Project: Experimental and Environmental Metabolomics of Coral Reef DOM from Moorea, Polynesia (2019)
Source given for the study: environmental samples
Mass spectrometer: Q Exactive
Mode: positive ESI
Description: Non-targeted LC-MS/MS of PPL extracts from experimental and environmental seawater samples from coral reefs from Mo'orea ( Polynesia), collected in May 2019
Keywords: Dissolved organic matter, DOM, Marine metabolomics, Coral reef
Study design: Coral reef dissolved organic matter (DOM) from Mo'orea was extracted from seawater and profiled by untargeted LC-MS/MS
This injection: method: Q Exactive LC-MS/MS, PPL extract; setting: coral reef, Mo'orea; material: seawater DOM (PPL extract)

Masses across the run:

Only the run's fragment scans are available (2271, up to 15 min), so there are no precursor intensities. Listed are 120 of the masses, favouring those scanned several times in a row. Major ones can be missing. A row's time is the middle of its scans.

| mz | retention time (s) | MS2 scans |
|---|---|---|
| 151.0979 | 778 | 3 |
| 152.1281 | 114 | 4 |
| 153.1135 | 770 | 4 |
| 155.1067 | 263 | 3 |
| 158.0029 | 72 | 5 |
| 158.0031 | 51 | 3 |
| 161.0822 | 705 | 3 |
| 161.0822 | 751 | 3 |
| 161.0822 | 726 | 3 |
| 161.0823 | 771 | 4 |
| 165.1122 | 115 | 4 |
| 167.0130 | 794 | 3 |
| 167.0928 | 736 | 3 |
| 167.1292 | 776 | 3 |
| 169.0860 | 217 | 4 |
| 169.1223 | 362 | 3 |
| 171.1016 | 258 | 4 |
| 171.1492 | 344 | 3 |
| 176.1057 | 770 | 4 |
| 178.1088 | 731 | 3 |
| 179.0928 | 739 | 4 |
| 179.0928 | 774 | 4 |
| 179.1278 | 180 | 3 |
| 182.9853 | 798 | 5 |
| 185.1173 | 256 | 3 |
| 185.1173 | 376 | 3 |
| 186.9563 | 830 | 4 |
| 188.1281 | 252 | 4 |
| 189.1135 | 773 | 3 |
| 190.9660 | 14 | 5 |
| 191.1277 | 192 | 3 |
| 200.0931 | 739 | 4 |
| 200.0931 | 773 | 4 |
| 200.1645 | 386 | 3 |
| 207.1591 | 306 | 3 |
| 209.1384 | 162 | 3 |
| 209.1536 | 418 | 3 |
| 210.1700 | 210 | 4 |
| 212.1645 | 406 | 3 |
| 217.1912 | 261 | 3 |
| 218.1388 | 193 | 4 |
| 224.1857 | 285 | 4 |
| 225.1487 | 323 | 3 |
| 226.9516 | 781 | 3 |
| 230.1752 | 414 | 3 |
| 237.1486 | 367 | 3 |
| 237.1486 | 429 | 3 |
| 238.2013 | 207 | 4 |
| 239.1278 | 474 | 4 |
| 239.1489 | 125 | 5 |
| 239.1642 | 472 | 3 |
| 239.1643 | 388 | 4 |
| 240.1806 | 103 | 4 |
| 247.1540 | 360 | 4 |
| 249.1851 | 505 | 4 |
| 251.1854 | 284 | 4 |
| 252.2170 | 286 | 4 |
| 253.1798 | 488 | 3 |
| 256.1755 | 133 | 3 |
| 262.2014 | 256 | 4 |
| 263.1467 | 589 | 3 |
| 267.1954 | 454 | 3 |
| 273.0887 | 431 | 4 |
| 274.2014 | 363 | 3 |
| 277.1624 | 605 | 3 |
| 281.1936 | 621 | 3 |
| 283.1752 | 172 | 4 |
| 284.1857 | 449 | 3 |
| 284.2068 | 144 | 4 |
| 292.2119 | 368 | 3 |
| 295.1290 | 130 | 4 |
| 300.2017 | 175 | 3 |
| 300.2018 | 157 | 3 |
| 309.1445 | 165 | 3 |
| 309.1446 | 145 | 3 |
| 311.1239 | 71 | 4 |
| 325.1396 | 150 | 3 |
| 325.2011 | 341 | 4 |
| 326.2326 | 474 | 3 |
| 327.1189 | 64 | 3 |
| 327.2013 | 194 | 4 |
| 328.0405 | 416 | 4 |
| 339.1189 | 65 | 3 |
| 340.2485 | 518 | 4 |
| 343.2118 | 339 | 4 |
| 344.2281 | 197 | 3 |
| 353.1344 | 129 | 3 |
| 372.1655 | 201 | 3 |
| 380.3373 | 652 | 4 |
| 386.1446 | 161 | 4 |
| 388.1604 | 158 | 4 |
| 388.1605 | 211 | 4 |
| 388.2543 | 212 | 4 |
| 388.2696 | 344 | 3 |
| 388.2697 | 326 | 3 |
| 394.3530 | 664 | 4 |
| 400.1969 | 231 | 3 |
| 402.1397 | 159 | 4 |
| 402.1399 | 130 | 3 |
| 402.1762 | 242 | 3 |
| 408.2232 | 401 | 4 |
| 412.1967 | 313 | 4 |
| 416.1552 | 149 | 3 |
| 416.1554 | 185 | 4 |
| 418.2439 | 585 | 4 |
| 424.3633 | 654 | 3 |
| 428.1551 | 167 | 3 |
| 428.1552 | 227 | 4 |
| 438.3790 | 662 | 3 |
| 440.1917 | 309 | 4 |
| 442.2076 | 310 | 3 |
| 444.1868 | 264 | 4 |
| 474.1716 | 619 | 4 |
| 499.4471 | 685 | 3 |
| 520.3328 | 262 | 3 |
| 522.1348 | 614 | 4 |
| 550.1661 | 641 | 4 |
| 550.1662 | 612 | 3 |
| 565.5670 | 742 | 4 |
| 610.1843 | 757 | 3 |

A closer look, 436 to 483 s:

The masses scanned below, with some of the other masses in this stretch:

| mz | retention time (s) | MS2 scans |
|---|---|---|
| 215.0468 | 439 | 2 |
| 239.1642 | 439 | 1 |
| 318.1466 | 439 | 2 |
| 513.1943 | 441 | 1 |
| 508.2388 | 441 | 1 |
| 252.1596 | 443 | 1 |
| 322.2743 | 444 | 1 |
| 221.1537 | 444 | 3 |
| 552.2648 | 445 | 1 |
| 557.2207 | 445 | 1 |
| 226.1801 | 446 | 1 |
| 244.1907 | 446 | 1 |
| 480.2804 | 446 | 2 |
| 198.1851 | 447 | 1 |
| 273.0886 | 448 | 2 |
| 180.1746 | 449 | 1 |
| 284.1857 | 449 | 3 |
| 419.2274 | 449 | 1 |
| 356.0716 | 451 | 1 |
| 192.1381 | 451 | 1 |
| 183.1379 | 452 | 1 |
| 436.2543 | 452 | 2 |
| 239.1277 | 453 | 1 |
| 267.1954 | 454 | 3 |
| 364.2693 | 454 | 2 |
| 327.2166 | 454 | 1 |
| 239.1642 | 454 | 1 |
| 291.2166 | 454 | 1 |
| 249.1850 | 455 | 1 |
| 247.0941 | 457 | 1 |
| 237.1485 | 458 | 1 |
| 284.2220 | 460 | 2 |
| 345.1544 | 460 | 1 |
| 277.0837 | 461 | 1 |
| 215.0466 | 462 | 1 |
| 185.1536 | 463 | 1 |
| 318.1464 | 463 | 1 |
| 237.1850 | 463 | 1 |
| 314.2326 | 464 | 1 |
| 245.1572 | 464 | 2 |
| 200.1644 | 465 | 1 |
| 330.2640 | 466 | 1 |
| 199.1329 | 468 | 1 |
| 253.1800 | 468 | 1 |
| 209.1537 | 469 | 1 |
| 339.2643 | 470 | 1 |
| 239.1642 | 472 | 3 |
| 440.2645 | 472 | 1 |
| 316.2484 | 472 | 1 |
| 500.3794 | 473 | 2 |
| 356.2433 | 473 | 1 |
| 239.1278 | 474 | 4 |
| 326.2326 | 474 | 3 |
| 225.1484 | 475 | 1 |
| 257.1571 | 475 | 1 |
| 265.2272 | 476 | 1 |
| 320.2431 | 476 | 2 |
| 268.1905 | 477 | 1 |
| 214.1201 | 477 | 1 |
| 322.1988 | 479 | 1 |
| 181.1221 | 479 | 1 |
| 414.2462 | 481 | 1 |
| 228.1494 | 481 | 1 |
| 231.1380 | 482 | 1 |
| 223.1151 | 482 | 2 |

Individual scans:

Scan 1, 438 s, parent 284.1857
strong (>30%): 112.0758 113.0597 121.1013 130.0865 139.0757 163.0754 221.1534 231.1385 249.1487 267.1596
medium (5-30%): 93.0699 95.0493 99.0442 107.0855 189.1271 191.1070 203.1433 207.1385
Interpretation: Composition C15H26NO4+; not identified further.
Peak formulas, by exact mass: 267.1596 C15H23O4+ (loss of NH3) | 249.1487 C15H21O3+ (loss of H2O + NH3) | 231.1385 C15H19O2+ (loss of 2 H2O + NH3) | 221.1534 C14H21O2+ (loss of CH5NO2) | 207.1385 C13H19O2+ (loss of C2H7NO2) | 203.1433 C14H19O+ | 191.1070 C12H15O2+ | 189.1271 C13H17O+ | 139.0757 C8H11O2+ (loss of C7H15NO2) | 121.1013 C9H13+ (loss of C6H13NO4) | 113.0597 C6H9O2+ (loss of C9H17NO2) | 107.0855 C8H11+ (loss of C7H15NO4) | 99.0442 C5H7O2+ (loss of C10H19NO2) | 95.0493 C6H7O+ (loss of C9H19NO3) | 93.0699 C7H9+ (loss of C8H17NO4)

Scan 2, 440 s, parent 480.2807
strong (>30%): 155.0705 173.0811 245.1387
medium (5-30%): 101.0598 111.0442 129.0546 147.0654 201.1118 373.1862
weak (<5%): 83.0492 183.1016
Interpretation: Likely formula C22H38O10 ([M+NH4]+, ion C22H42NO10+).
Peak formulas, by exact mass: 245.1387 C12H21O5+ | 201.1118 C10H17O4+ | 173.0811 C8H13O4+ | 155.0705 C8H11O3+ | 147.0654 C6H11O4+ | 129.0546 C6H9O3+ | 111.0442 C6H7O2+ | 101.0598 C5H9O2+

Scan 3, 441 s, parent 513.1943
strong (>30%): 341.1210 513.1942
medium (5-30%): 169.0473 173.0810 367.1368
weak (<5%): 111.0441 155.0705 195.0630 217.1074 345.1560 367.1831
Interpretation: Likely formula C22H34O12 ([M+Na]+, ion C22H34NaO12+). Likely class: Carboxylic acids and derivatives.
Structure candidates for C22H34O12 [M+Na]+, most likely first: O=C(O)CCCCC(=O)OCCOC(=O)CCCCC(=O)OCCOC(=O)CCCCC(=O)O (in silico), p=0.17 | not listed, p=0.83
Peak formulas, by exact mass: 513.1942 C22H34NaO12+ precursor | 367.1368 C16H24NaO8+ (loss of C6H10O4) | 341.1210 C14H22NaO8+ (loss of C8H12O4) | 195.0630 C8H12NaO4+ | 173.0810 C8H13O4+ | 169.0473 C6H10NaO4+ | 155.0705 C8H11O3+

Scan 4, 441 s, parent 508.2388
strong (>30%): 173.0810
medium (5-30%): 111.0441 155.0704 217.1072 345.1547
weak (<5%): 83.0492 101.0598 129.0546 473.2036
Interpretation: Elutes with scan 3, and the two masses fit one molecule, C22H34O12, as [M+Na]+ there and [M+NH4]+ here. That would make the ion C22H38NO12+.
Structure candidates for C22H34O12 [M+NH4]+, most likely first: O=C(O)CCCCC(=O)OCCOC(=O)CCCCC(=O)OCCOC(=O)CCCCC(=O)O (in silico), p=0.19 | bis[2-[2-(4-oxobutanoyloxy)ethoxy]ethyl] hexanedioate, O=CCCC(=O)OCCOCCOC(=O)CCCCC(=O)OCCOCCOC(=O)CCC=O, p=0.03 | not listed, p=0.78
Peak formulas, by exact mass: 345.1547 C16H25O8+ (loss of C6H13NO4) | 217.1072 C10H17O5+ | 173.0810 C8H13O4+ | 155.0704 C8H11O3+ | 111.0441 C6H7O2+

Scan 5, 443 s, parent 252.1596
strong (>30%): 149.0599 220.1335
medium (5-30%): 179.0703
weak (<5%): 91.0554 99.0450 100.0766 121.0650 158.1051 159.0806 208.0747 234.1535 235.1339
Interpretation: Likely formula C14H21NO3 ([M+H]+, ion C14H22NO3+). Likely class: Benzene and substituted derivatives.
Structure candidates for C14H21NO3 [M+H]+, most likely first: CCN(CC)C(=O)c1cccc(C(OC)OC)c1 (in silico), p=0.14 | N,N-diethyl-4-methoxy-3-(methoxymethyl)benzamide, CCN(CC)C(=O)c1ccc(OC)c(COC)c1, p=0.04 | not listed, p=0.82
Peak formulas, by exact mass: 220.1335 C13H18NO2+ (loss of CH4O) | 179.0703 C10H11O3+ (loss of C4H11N) | 149.0599 C9H9O2+ (loss of C5H13NO) | 121.0650 C8H9O+ (loss of C6H13NO2)

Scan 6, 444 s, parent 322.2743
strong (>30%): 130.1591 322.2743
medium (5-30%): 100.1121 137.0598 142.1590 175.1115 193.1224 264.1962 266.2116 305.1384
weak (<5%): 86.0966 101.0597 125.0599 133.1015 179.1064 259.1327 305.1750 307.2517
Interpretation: Composition C20H36NO2+; not identified further.
Peak formulas, by exact mass: 322.2743 C20H36NO2+ precursor | 307.2517 C19H33NO2+• | 266.2116 C16H28NO2+ (loss of C4H8) | 264.1962 C16H26NO2+ (loss of C4H10) | 193.1224 C12H17O2+ (loss of C8H19N) | 179.1064 C11H15O2+ (loss of C9H21N) | 175.1115 C12H15O+ | 142.1590 C9H20N+ (loss of C11H16O2) | 137.0598 C8H9O2+ (loss of C12H27N) | 133.1015 C10H13+ (loss of C10H23NO2) | 130.1591 C8H20N+ (loss of C12H16O2) | 125.0599 C7H9O2+ (loss of C13H27N) | 101.0597 C5H9O2+ | 100.1121 C6H14N+ | 86.0966 C5H12N+

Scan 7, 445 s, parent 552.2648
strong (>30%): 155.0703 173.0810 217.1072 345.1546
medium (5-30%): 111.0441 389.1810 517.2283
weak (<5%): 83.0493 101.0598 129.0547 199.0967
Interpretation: Likely formula C24H38O13 ([M+NH4]+, ion C24H42NO13+). Likely class: Carboxylic acids and derivatives.
Structure candidates for C24H38O13 [M+NH4]+, most likely first: O=C(O)CCCCC(=O)OCCOC(=O)CCCCC(=O)OCCOC(=O)CCCCC(=O)OCCO (in silico), p=0.08 | O=C(O)CCCCC(=O)OCCOCCOC(=O)CCCCC(=O)OCCOC(=O)CCCCC(=O)O (in silico), p=0.03 | not listed, p=0.89
Peak formulas, by exact mass: 517.2283 C24H37O12+ (loss of H2O + NH3) | 389.1810 C18H29O9+ (loss of C6H13NO4) | 345.1546 C16H25O8+ | 217.1072 C10H17O5+ | 173.0810 C8H13O4+ | 155.0703 C8H11O3+ | 111.0441 C6H7O2+

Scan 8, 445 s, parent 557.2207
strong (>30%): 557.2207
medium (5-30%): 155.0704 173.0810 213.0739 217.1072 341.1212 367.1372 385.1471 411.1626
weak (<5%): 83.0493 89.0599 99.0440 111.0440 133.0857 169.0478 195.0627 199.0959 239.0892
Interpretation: Elutes with scan 7, and together they fit one molecule, C24H38O13, as [M+NH4]+ there and [M+Na]+ here. That would make the ion C24H38NaO13+.
Structure candidates for C24H38O13 [M+Na]+, most likely first: O=C(O)CCCCC(=O)OCCOC(=O)CCCCC(=O)OCCOC(=O)CCCCC(=O)OCCO (in silico), p=0.17 | not listed, p=0.83
Peak formulas, by exact mass: 557.2207 C24H38NaO13+ precursor | 411.1626 C18H28NaO9+ (loss of C6H10O4) | 385.1471 C16H26NaO9+ (loss of C8H12O4) | 367.1372 C16H24NaO8+ (loss of C8H14O5) | 341.1212 C14H22NaO8+ | 239.0892 C10H16NaO5+ | 217.1072 C10H17O5+ | 213.0739 C8H14NaO5+ | 199.0959 C10H15O4+ | 195.0627 C8H12NaO4+ | 173.0810 C8H13O4+ | 169.0478 C6H10NaO4+ | 155.0704 C8H11O3+ | 133.0857 C6H13O3+ | 111.0440 C6H7O2+ | 99.0440 C5H7O2+ | 89.0599 C4H9O2+ | 83.0493 C5H7O+

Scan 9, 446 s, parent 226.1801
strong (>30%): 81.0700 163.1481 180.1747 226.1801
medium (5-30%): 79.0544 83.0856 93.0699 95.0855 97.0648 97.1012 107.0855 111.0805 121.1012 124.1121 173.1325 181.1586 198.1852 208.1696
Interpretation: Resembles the [M+H-H2O]+ spectrum of Brassylic acid (O=C(O)CCCCCCCCCCCC(=O)O, m/z 227.1642); the precursor differs by +HN -O. Ion formula C13H24NO2+. Probably O replaced by NH (such as acid to amide); the site is not known. Treat the relationship as a lead only.
Peak formulas, by exact mass: 226.1801 C13H24NO2+ precursor | 208.1696 C13H22NO+ (loss of H2O) | 181.1586 C12H21O+ (loss of CH3NO) | 180.1747 C12H22N+ (loss of CH2O2) | 173.1325 C13H17+ (loss of 2 H2O + NH3) | 163.1481 C12H19+ (loss of CH5NO2) | 124.1121 C8H14N+ (loss of C5H10O2) | 121.1012 C9H13+ (loss of C4H11NO2) | 111.0805 C7H11O+ (loss of C6H13NO) | 107.0855 C8H11+ (loss of C5H13NO2) | 97.1012 C7H13+ (loss of C6H11NO2) | 97.0648 C6H9O+ (loss of C7H15NO) | 95.0855 C7H11+ (loss of C6H13NO2) | 93.0699 C7H9+ (loss of C6H15NO2) | 83.0856 C6H11+ (loss of C7H13NO2) | 81.0700 C6H9+ (loss of C7H15NO2) | 79.0544 C6H7+ (loss of C7H17NO2)

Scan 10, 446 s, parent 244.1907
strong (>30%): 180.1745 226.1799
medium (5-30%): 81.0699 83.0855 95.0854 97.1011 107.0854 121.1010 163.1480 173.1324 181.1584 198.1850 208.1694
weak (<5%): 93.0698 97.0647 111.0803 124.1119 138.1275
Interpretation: Likely formula C13H25NO3 ([M+H]+, ion C13H26NO3+). Likely class: Fatty Acyls.
Structure candidates for C13H25NO3 [M+H]+, most likely first: 13-amino-13-oxotridecanoic acid, NC(=O)CCCCCCCCCCCC(=O)O (in silico), p=0.21 | not listed, p=0.79
Peak formulas, by exact mass: 226.1799 C13H24NO2+ (loss of H2O) | 208.1694 C13H22NO+ (loss of 2 H2O) | 198.1850 C12H24NO+ (loss of CH2O2) | 181.1584 C12H21O+ (loss of CH5NO2) | 180.1745 C12H22N+ (loss of CH2O2 + H2O) | 173.1324 C13H17+ | 163.1480 C12H19+ | 121.1010 C9H13+ | 107.0854 C8H11+ | 97.1011 C7H13+ (loss of C6H13NO3) | 95.0854 C7H11+ (loss of C6H15NO3) | 93.0698 C7H9+ | 83.0855 C6H11+ (loss of C7H15NO3) | 81.0699 C6H9+ (loss of C7H17NO3)

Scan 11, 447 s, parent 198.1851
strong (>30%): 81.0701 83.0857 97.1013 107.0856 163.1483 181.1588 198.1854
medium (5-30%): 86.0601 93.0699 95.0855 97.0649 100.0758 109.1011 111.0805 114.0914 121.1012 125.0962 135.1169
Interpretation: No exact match. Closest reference: 3-hydroxylauric acid, CCCCCCCCCC(O)CC(=O)O ([M+H-H2O]+ 199.1693), shifted by -0.9840 (+HN -O). Ion formula C12H24NO+. Likely change: O replaced by NH (such as acid to amide).
Peak formulas, by exact mass: 198.1854 C12H24NO+ precursor | 181.1588 C12H21O+ (loss of NH3) | 163.1483 C12H19+ (loss of H2O + NH3) | 135.1169 C10H15+ | 125.0962 C8H13O+ (loss of C4H11N) | 121.1012 C9H13+ | 114.0914 C6H12NO+ (loss of C6H12) | 111.0805 C7H11O+ (loss of C5H13N) | 109.1011 C8H13+ (loss of C4H11NO) | 107.0856 C8H11+ | 100.0758 C5H10NO+ (loss of C7H14) | 97.1013 C7H13+ (loss of C5H11NO) | 97.0649 C6H9O+ (loss of C6H15N) | 95.0855 C7H11+ (loss of C5H13NO) | 93.0699 C7H9+ | 86.0601 C4H8NO+ (loss of C8H16) | 83.0857 C6H11+ (loss of C6H13NO) | 81.0701 C6H9+ (loss of C6H15NO)

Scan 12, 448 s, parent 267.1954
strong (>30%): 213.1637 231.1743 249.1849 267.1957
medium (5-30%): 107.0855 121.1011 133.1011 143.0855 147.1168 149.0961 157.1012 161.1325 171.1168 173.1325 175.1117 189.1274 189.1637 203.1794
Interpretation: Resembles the [M+H-H2O]+ spectrum of aphidicolin (CC1(CO)C(O)CCC2(C)C1CCC1CC3CC12CCC3(O)CO, m/z 321.2424); the precursor differs by -C4H6. Ion formula C16H27O3+. The formula is firmer than the structure.
Peak formulas, by exact mass: 267.1957 C16H27O3+ precursor | 249.1849 C16H25O2+ (loss of H2O) | 231.1743 C16H23O+ (loss of 2 H2O) | 213.1637 C16H21+ (loss of 3 H2O) | 203.1794 C15H23+ (loss of CH2O2 + H2O) | 189.1274 C13H17O+ | 173.1325 C13H17+ | 171.1168 C13H15+ | 161.1325 C12H17+ (loss of C4H10O3) | 149.0961 C10H13O+ (loss of C6H14O2) | 147.1168 C11H15+ (loss of C5H12O3) | 143.0855 C11H11+ | 133.1011 C10H13+ (loss of C6H14O3) | 121.1011 C9H13+ (loss of C7H14O3) | 107.0855 C8H11+ (loss of C8H16O3)

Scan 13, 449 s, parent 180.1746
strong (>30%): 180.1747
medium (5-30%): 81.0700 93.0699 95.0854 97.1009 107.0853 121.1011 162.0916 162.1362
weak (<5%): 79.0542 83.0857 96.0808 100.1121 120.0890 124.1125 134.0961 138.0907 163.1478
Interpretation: Composition C12H22N+; not identified further. May be an in-source fragment.
Peak formulas, by exact mass: 180.1747 C12H22N+ precursor | 163.1478 C12H19+ (loss of NH3) | 124.1125 C8H14N+ (loss of C4H8) | 121.1011 C9H13+ (loss of C3H9N) | 107.0853 C8H11+ (loss of C4H11N) | 100.1121 C6H14N+ (loss of C6H8) | 97.1009 C7H13+ (loss of C5H9N) | 96.0808 C6H10N+ (loss of C6H12) | 95.0854 C7H11+ (loss of C5H11N) | 93.0699 C7H9+ (loss of C5H13N) | 83.0857 C6H11+ (loss of C6H11N) | 81.0700 C6H9+ (loss of C6H13N) | 79.0542 C6H7+ (loss of C6H15N)

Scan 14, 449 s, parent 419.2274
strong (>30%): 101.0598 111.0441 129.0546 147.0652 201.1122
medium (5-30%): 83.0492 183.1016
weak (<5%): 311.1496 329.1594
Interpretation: Formula C20H34O9, ion [M+H]+. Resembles (AA-BD)2 linear (O=C(O)CCCCC(=O)OCCCCOC(=O)CCCCC(=O)OCCCCO) but not peak for peak; possibly an isomer.
Peak formulas, by exact mass: 329.1594 C16H25O7+ (loss of C4H10O2) | 201.1122 C10H17O4+ | 183.1016 C10H15O3+ | 147.0652 C6H11O4+ | 129.0546 C6H9O3+ | 111.0441 C6H7O2+ | 101.0598 C5H9O2+ | 83.0492 C5H7O+

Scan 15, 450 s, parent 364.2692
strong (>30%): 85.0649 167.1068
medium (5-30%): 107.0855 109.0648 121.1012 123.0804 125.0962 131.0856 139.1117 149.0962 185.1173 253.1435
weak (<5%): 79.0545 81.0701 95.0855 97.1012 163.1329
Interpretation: Likely formula C18H34O6 ([M+NH4]+, ion C18H38NO6+).
Peak formulas, by exact mass: 185.1173 C10H17O3+ | 167.1068 C10H15O2+ | 163.1329 C8H19O3+ | 149.0962 C10H13O+ | 139.1117 C9H15O+ | 131.0856 C10H11+ | 125.0962 C8H13O+ | 123.0804 C8H11O+ | 121.1012 C9H13+ | 109.0648 C7H9O+ | 107.0855 C8H11+ | 95.0855 C7H11+ | 85.0649 C5H9O+

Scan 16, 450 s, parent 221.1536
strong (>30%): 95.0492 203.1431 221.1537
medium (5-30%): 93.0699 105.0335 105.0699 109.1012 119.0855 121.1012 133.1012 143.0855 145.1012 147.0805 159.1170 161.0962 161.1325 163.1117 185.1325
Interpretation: Composition C14H21O2+; not identified further.
Peak formulas, by exact mass: 221.1537 C14H21O2+ precursor | 203.1431 C14H19O+ (loss of H2O) | 185.1325 C14H17+ (loss of 2 H2O) | 163.1117 C11H15O+ (loss of C3H6O) | 161.1325 C12H17+ (loss of C2H4O2) | 161.0962 C11H13O+ (loss of C3H8O) | 159.1170 C12H15+ (loss of C2H6O2) | 147.0805 C10H11O+ (loss of C4H10O) | 145.1012 C11H13+ (loss of C3H8O2) | 143.0855 C11H11+ | 133.1012 C10H13+ (loss of C4H8O2) | 121.1012 C9H13+ (loss of C5H8O2) | 119.0855 C9H11+ (loss of C5H10O2) | 109.1012 C8H13+ (loss of C6H8O2) | 105.0699 C8H9+ (loss of C6H12O2) | 105.0335 C7H5O+ (loss of C7H16O) | 95.0492 C6H7O+ (loss of C8H14O) | 93.0699 C7H9+ (loss of C7H12O2)

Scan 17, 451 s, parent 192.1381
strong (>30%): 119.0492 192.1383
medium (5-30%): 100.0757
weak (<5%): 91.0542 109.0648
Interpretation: Best structure, with high confidence: DEET, CCN(CC)C(=O)c1cccc(C)c1 (C12H17NO, [M+H]+). Likely class: Benzene and substituted derivatives.
Structure candidates for C12H17NO [M+H]+, most likely first: DEET, CCN(CC)C(=O)c1cccc(C)c1, p=0.94 | not listed, p=0.06
Peak formulas, by exact mass: 192.1383 C12H18NO+ precursor | 119.0492 C8H7O+ (loss of C4H11N) | 100.0757 C5H10NO+ (loss of C7H8)

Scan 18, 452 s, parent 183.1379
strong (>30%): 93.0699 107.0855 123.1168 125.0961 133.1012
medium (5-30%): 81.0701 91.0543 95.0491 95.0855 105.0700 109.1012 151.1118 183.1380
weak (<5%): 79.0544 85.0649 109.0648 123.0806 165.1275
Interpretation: Composition C11H19O2+; not identified further.
Peak formulas, by exact mass: 183.1380 C11H19O2+ precursor | 165.1275 C11H17O+ (loss of H2O) | 151.1118 C10H15O+ (loss of CH4O) | 133.1012 C10H13+ | 125.0961 C8H13O+ (loss of C3H6O) | 123.1168 C9H15+ (loss of C2H4O2) | 109.1012 C8H13+ (loss of C3H6O2) | 109.0648 C7H9O+ (loss of C4H10O) | 107.0855 C8H11+ (loss of C3H8O2) | 105.0700 C8H9+ | 95.0855 C7H11+ (loss of C4H8O2) | 95.0491 C6H7O+ (loss of C5H12O) | 93.0699 C7H9+ (loss of C4H10O2) | 91.0543 C7H7+ | 81.0701 C6H9+ (loss of C5H10O2)

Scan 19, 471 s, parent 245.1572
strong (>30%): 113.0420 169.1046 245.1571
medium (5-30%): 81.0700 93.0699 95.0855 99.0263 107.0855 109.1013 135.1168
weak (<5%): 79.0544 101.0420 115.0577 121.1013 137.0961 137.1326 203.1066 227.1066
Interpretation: Precursor ion composition C13H25O2S+; no structure assigned.
Peak formulas, by exact mass: 245.1571 C13H25O2S+ precursor | 169.1046 C10H17S+ (loss of C3H8O2) | 137.1326 C10H17+ (loss of C3H8O2S) | 137.0961 C9H13O+ | 135.1168 C10H15+ | 121.1013 C9H13+ | 115.0577 C6H11S+ (loss of C7H14O2) | 113.0420 C6H9S+ (loss of C7H16O2) | 109.1013 C8H13+ (loss of C5H12O2S) | 107.0855 C8H11+ | 101.0420 C5H9S+ (loss of C8H16O2) | 99.0263 C5H7S+ (loss of C8H18O2) | 95.0855 C7H11+ (loss of C6H14O2S) | 93.0699 C7H9+ | 81.0700 C6H9+ (loss of C7H16O2S) | 79.0544 C6H7+

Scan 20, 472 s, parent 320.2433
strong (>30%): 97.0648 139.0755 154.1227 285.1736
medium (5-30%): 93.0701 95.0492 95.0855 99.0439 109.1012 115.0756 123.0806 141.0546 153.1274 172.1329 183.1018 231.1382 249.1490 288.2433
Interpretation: Tentative composition C16H34NO5+.
Peak formulas, by exact mass: 172.1329 C9H18NO2+ (loss of C7H16O3) | 154.1227 C9H16NO+ | 153.1274 C10H17O+ | 141.0546 C7H9O3+ | 139.0755 C8H11O2+ | 123.0806 C8H11O+ | 115.0756 C6H11O2+ | 109.1012 C8H13+ | 99.0439 C5H7O2+ | 97.0648 C6H9O+ | 95.0855 C7H11+ | 95.0492 C6H7O+ | 93.0701 C7H9+

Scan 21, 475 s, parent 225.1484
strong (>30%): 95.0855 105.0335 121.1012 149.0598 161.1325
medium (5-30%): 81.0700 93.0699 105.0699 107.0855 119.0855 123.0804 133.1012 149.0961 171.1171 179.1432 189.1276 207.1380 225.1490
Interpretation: Likely formula C13H20O3 ([M+H]+, ion C13H21O3+).
Peak formulas, by exact mass: 225.1490 C13H21O3+ precursor | 207.1380 C13H19O2+ (loss of H2O) | 189.1276 C13H17O+ (loss of 2 H2O) | 179.1432 C12H19O+ (loss of CH2O2) | 171.1171 C13H15+ (loss of 3 H2O) | 161.1325 C12H17+ (loss of CH2O2 + H2O) | 149.0961 C10H13O+ (loss of C3H8O2) | 133.1012 C10H13+ (loss of C3H8O3) | 123.0804 C8H11O+ (loss of C5H10O2) | 121.1012 C9H13+ (loss of C4H8O3) | 119.0855 C9H11+ (loss of C4H10O3) | 107.0855 C8H11+ (loss of C5H10O3) | 105.0699 C8H9+ (loss of C5H12O3) | 105.0335 C7H5O+ | 95.0855 C7H11+ (loss of C6H10O3) | 93.0699 C7H9+ (loss of C6H12O3) | 81.0700 C6H9+ (loss of C7H12O3)

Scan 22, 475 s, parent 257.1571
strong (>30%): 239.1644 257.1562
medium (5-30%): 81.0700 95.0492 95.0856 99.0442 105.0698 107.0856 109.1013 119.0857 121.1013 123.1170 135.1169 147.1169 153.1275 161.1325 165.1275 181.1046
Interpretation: Tentative composition C14H25O2S+.
Peak formulas, by exact mass: 257.1562 C14H25O2S+ precursor | 181.1046 C11H17S+ (loss of C3H8O2) | 165.1275 C11H17O+ (loss of C3H8OS) | 161.1325 C12H17+ | 153.1275 C10H17O+ (loss of C4H8OS) | 147.1169 C11H15+ | 135.1169 C10H15+ (loss of C4H10O2S) | 123.1170 C9H15+ (loss of C5H10O2S) | 121.1013 C9H13+ (loss of C5H12O2S) | 119.0857 C9H11+ | 109.1013 C8H13+ (loss of C6H12O2S) | 107.0856 C8H11+ (loss of C6H14O2S) | 105.0698 C8H9+ | 99.0442 C5H7O2+ (loss of C9H18S) | 95.0856 C7H11+ (loss of C7H14O2S) | 95.0492 C6H7O+ (loss of C8H18OS) | 81.0700 C6H9+ (loss of C8H16O2S)

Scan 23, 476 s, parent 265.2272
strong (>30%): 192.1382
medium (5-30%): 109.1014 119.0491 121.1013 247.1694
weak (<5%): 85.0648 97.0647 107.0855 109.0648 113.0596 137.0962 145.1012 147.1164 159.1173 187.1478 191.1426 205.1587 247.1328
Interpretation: Fragments with one fitting formula: 121.1013 C9H13+, 109.1014 C8H13+. Candidate ion formulas, none certain: C16H29N2O+, score 0.44.

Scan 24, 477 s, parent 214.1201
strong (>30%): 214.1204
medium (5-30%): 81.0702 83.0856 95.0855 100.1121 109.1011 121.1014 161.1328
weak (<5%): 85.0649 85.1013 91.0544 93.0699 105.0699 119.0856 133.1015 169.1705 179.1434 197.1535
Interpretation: Tentative composition C12H17NNaO+. A better scan would help confirm this.
Peak formulas, by exact mass: 214.1204 C12H17NNaO+ precursor | 161.1328 C12H17+ (loss of NNaO) | 133.1015 C10H13+ (loss of C2H4NNaO) | 121.1014 C9H13+ (loss of C3H4NNaO) | 119.0856 C9H11+ (loss of C3H6NNaO) | 109.1011 C8H13+ (loss of C4H4NNaO) | 105.0699 C8H9+ (loss of C4H8NNaO) | 100.1121 C6H14N+ (loss of C6H3NaO) | 95.0855 C7H11+ (loss of C5H6NNaO) | 93.0699 C7H9+ (loss of C5H8NNaO) | 91.0544 C7H7+ (loss of C5H10NNaO) | 85.1013 C6H13+ (loss of C6H4NNaO) | 85.0649 C5H9O+ (loss of C7H8NNa) | 83.0856 C6H11+ (loss of C6H6NNaO) | 81.0702 C6H9+ (loss of C6H8NNaO)

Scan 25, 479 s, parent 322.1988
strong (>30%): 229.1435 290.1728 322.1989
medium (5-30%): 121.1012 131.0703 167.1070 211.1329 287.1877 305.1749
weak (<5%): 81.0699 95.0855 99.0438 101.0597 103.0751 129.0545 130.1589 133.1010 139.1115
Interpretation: Tentative composition C16H29NNaO4+.
Peak formulas, by exact mass: 322.1989 C16H29NNaO4+ precursor | 290.1728 C15H25NNaO3+ (loss of CH4O) | 229.1435 C12H21O4+ (loss of C4H8NNa) | 211.1329 C12H19O3+ (loss of C4H10NNaO) | 167.1070 C10H15O2+ (loss of C6H14NNaO2) | 131.0703 C6H11O3+ (loss of C10H18NNaO) | 130.1589 C8H20N+ (loss of C8H9NaO4) | 129.0545 C6H9O3+ (loss of C10H20NNaO) | 121.1012 C9H13+ | 103.0751 C5H11O2+ | 101.0597 C5H9O2+ | 99.0438 C5H7O2+

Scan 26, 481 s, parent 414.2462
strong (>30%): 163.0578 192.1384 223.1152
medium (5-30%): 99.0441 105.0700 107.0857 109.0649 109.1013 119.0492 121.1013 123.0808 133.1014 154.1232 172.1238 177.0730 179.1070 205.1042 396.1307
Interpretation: Tentative composition C19H37NNaO7+. This ion alone may not settle the call. Much of the strong signal is not assigned to this ion.

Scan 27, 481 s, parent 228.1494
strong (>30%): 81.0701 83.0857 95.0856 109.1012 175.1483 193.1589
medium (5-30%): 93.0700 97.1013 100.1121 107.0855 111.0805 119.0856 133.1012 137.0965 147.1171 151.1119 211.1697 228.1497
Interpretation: Tentative composition C14H18N3+.
Peak formulas, by exact mass: 228.1497 C14H18N3+ precursor | 147.1171 C11H15+ (loss of C3H3N3) | 133.1012 C10H13+ (loss of C4H5N3) | 119.0856 C9H11+ (loss of C5H7N3) | 109.1012 C8H13+ (loss of C6H5N3) | 107.0855 C8H11+ (loss of C6H7N3) | 100.1121 C6H14N+ (loss of C8H4N2) | 97.1013 C7H13+ (loss of C7H5N3) | 95.0856 C7H11+ (loss of C7H7N3) | 93.0700 C7H9+ (loss of C7H9N3) | 83.0857 C6H11+ (loss of C8H7N3) | 81.0701 C6H9+ (loss of C8H9N3)

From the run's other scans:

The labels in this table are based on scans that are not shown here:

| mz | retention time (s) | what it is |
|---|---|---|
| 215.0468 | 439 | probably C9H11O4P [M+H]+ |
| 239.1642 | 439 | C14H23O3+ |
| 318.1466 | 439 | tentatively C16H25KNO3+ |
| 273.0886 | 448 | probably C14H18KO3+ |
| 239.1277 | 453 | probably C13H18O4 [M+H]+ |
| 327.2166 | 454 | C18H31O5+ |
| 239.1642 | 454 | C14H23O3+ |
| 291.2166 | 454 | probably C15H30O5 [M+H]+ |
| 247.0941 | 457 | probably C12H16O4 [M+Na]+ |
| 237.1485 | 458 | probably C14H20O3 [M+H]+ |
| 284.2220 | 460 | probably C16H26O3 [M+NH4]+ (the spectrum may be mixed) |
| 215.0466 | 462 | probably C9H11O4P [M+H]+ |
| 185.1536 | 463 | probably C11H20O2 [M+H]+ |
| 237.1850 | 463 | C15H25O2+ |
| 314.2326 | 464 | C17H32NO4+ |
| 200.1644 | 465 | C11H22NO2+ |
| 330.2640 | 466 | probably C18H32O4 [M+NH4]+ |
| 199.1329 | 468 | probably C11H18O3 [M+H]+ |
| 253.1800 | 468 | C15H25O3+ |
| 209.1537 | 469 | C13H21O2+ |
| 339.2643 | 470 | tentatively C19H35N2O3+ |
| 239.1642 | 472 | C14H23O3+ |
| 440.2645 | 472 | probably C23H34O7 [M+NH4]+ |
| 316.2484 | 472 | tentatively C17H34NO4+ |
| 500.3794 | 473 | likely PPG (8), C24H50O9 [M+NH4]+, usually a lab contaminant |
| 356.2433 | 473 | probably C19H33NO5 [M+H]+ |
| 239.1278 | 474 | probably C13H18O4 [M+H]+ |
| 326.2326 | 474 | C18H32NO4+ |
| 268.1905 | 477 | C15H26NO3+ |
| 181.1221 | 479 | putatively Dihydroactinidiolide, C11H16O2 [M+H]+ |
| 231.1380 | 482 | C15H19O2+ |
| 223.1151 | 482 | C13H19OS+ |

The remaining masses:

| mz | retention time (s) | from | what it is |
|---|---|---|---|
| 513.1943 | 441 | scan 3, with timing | probably [M+Na]+ of the molecule that gives 508.2388 (C22H34O12) |
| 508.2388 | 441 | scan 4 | probably C22H34O12 [M+NH4]+ |
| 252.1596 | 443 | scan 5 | probably C14H21NO3 [M+H]+ |
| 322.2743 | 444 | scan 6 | C20H36NO2+ |
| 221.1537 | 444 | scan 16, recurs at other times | C14H21O2+ (perhaps background, or a peak's tail) |
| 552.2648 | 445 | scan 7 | probably C24H38O13 [M+NH4]+ |
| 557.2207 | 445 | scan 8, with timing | probably [M+Na]+ of the molecule that gives 552.2648 (C24H38O13) |
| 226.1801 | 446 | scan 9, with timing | probably [M+H-H2O]+ of the molecule that gives 244.1907 (C13H25NO3) |
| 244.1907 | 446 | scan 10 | probably C13H25NO3 [M+H]+ |
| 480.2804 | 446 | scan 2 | probably C22H38O10 [M+NH4]+ |
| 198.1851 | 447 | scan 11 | C12H24NO+ |
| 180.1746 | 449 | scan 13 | C12H22N+ |
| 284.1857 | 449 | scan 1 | C15H26NO4+ |
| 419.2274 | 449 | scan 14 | tentatively (AA-BD)2 linear or an isomer, C20H34O9 [M+H]+, usually a lab contaminant |
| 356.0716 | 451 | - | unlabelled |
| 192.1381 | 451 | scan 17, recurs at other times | DEET, C12H17NO [M+H]+ (perhaps background, or a peak's tail) |
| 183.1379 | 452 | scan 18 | C11H19O2+ |
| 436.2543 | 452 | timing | probably [M+NH4]+ of the molecule that gives 419.2274 (tentatively (AA-BD)2 linear or an isomer), usually a lab contaminant |
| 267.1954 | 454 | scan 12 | C16H27O3+ |
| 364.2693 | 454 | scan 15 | probably C18H34O6 [M+NH4]+ |
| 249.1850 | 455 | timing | probably [M+H-H2O]+ of the molecule that gives 284.2220 (C16H26O3) |
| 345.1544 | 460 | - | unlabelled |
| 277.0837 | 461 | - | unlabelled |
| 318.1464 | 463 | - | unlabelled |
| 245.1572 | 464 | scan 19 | C13H25O2S+ |
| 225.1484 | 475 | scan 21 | probably C13H20O3 [M+H]+ |
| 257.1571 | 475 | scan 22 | tentatively C14H25O2S+ |
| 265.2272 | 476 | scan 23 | unlabelled |
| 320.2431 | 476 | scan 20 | tentatively C16H34NO5+ |
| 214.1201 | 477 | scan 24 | tentatively C12H17NNaO+ |
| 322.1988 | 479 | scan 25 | tentatively C16H29NNaO4+ |
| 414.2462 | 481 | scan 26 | tentatively C19H37NNaO7+ (the spectrum may be mixed) |
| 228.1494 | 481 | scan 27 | tentatively C14H18N3+ |

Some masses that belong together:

- At 441 s, 2 masses probably come from one molecule, C22H34O12: 508.2388 [M+NH4]+ and 513.1943 [M+Na]+.
- At 445 s, 2 masses probably come from one molecule, C24H38O13: 552.2648 [M+NH4]+ and 557.2207 [M+Na]+.
- At 446 s, 2 masses probably come from one molecule, C13H25NO3: 244.1907 [M+H]+ and 226.1801 [M+H-H2O]+.
- At 449 s, 2 masses probably come from one molecule, tentatively (AA-BD)2 linear or an isomer (C20H34O9), usually a lab contaminant: 419.2274 [M+H]+ and 436.2543 [M+NH4]+.
- At 460 s, 2 masses probably come from one molecule, C16H26O3: 284.2220 [M+NH4]+ and 249.1850 [M+H-H2O]+.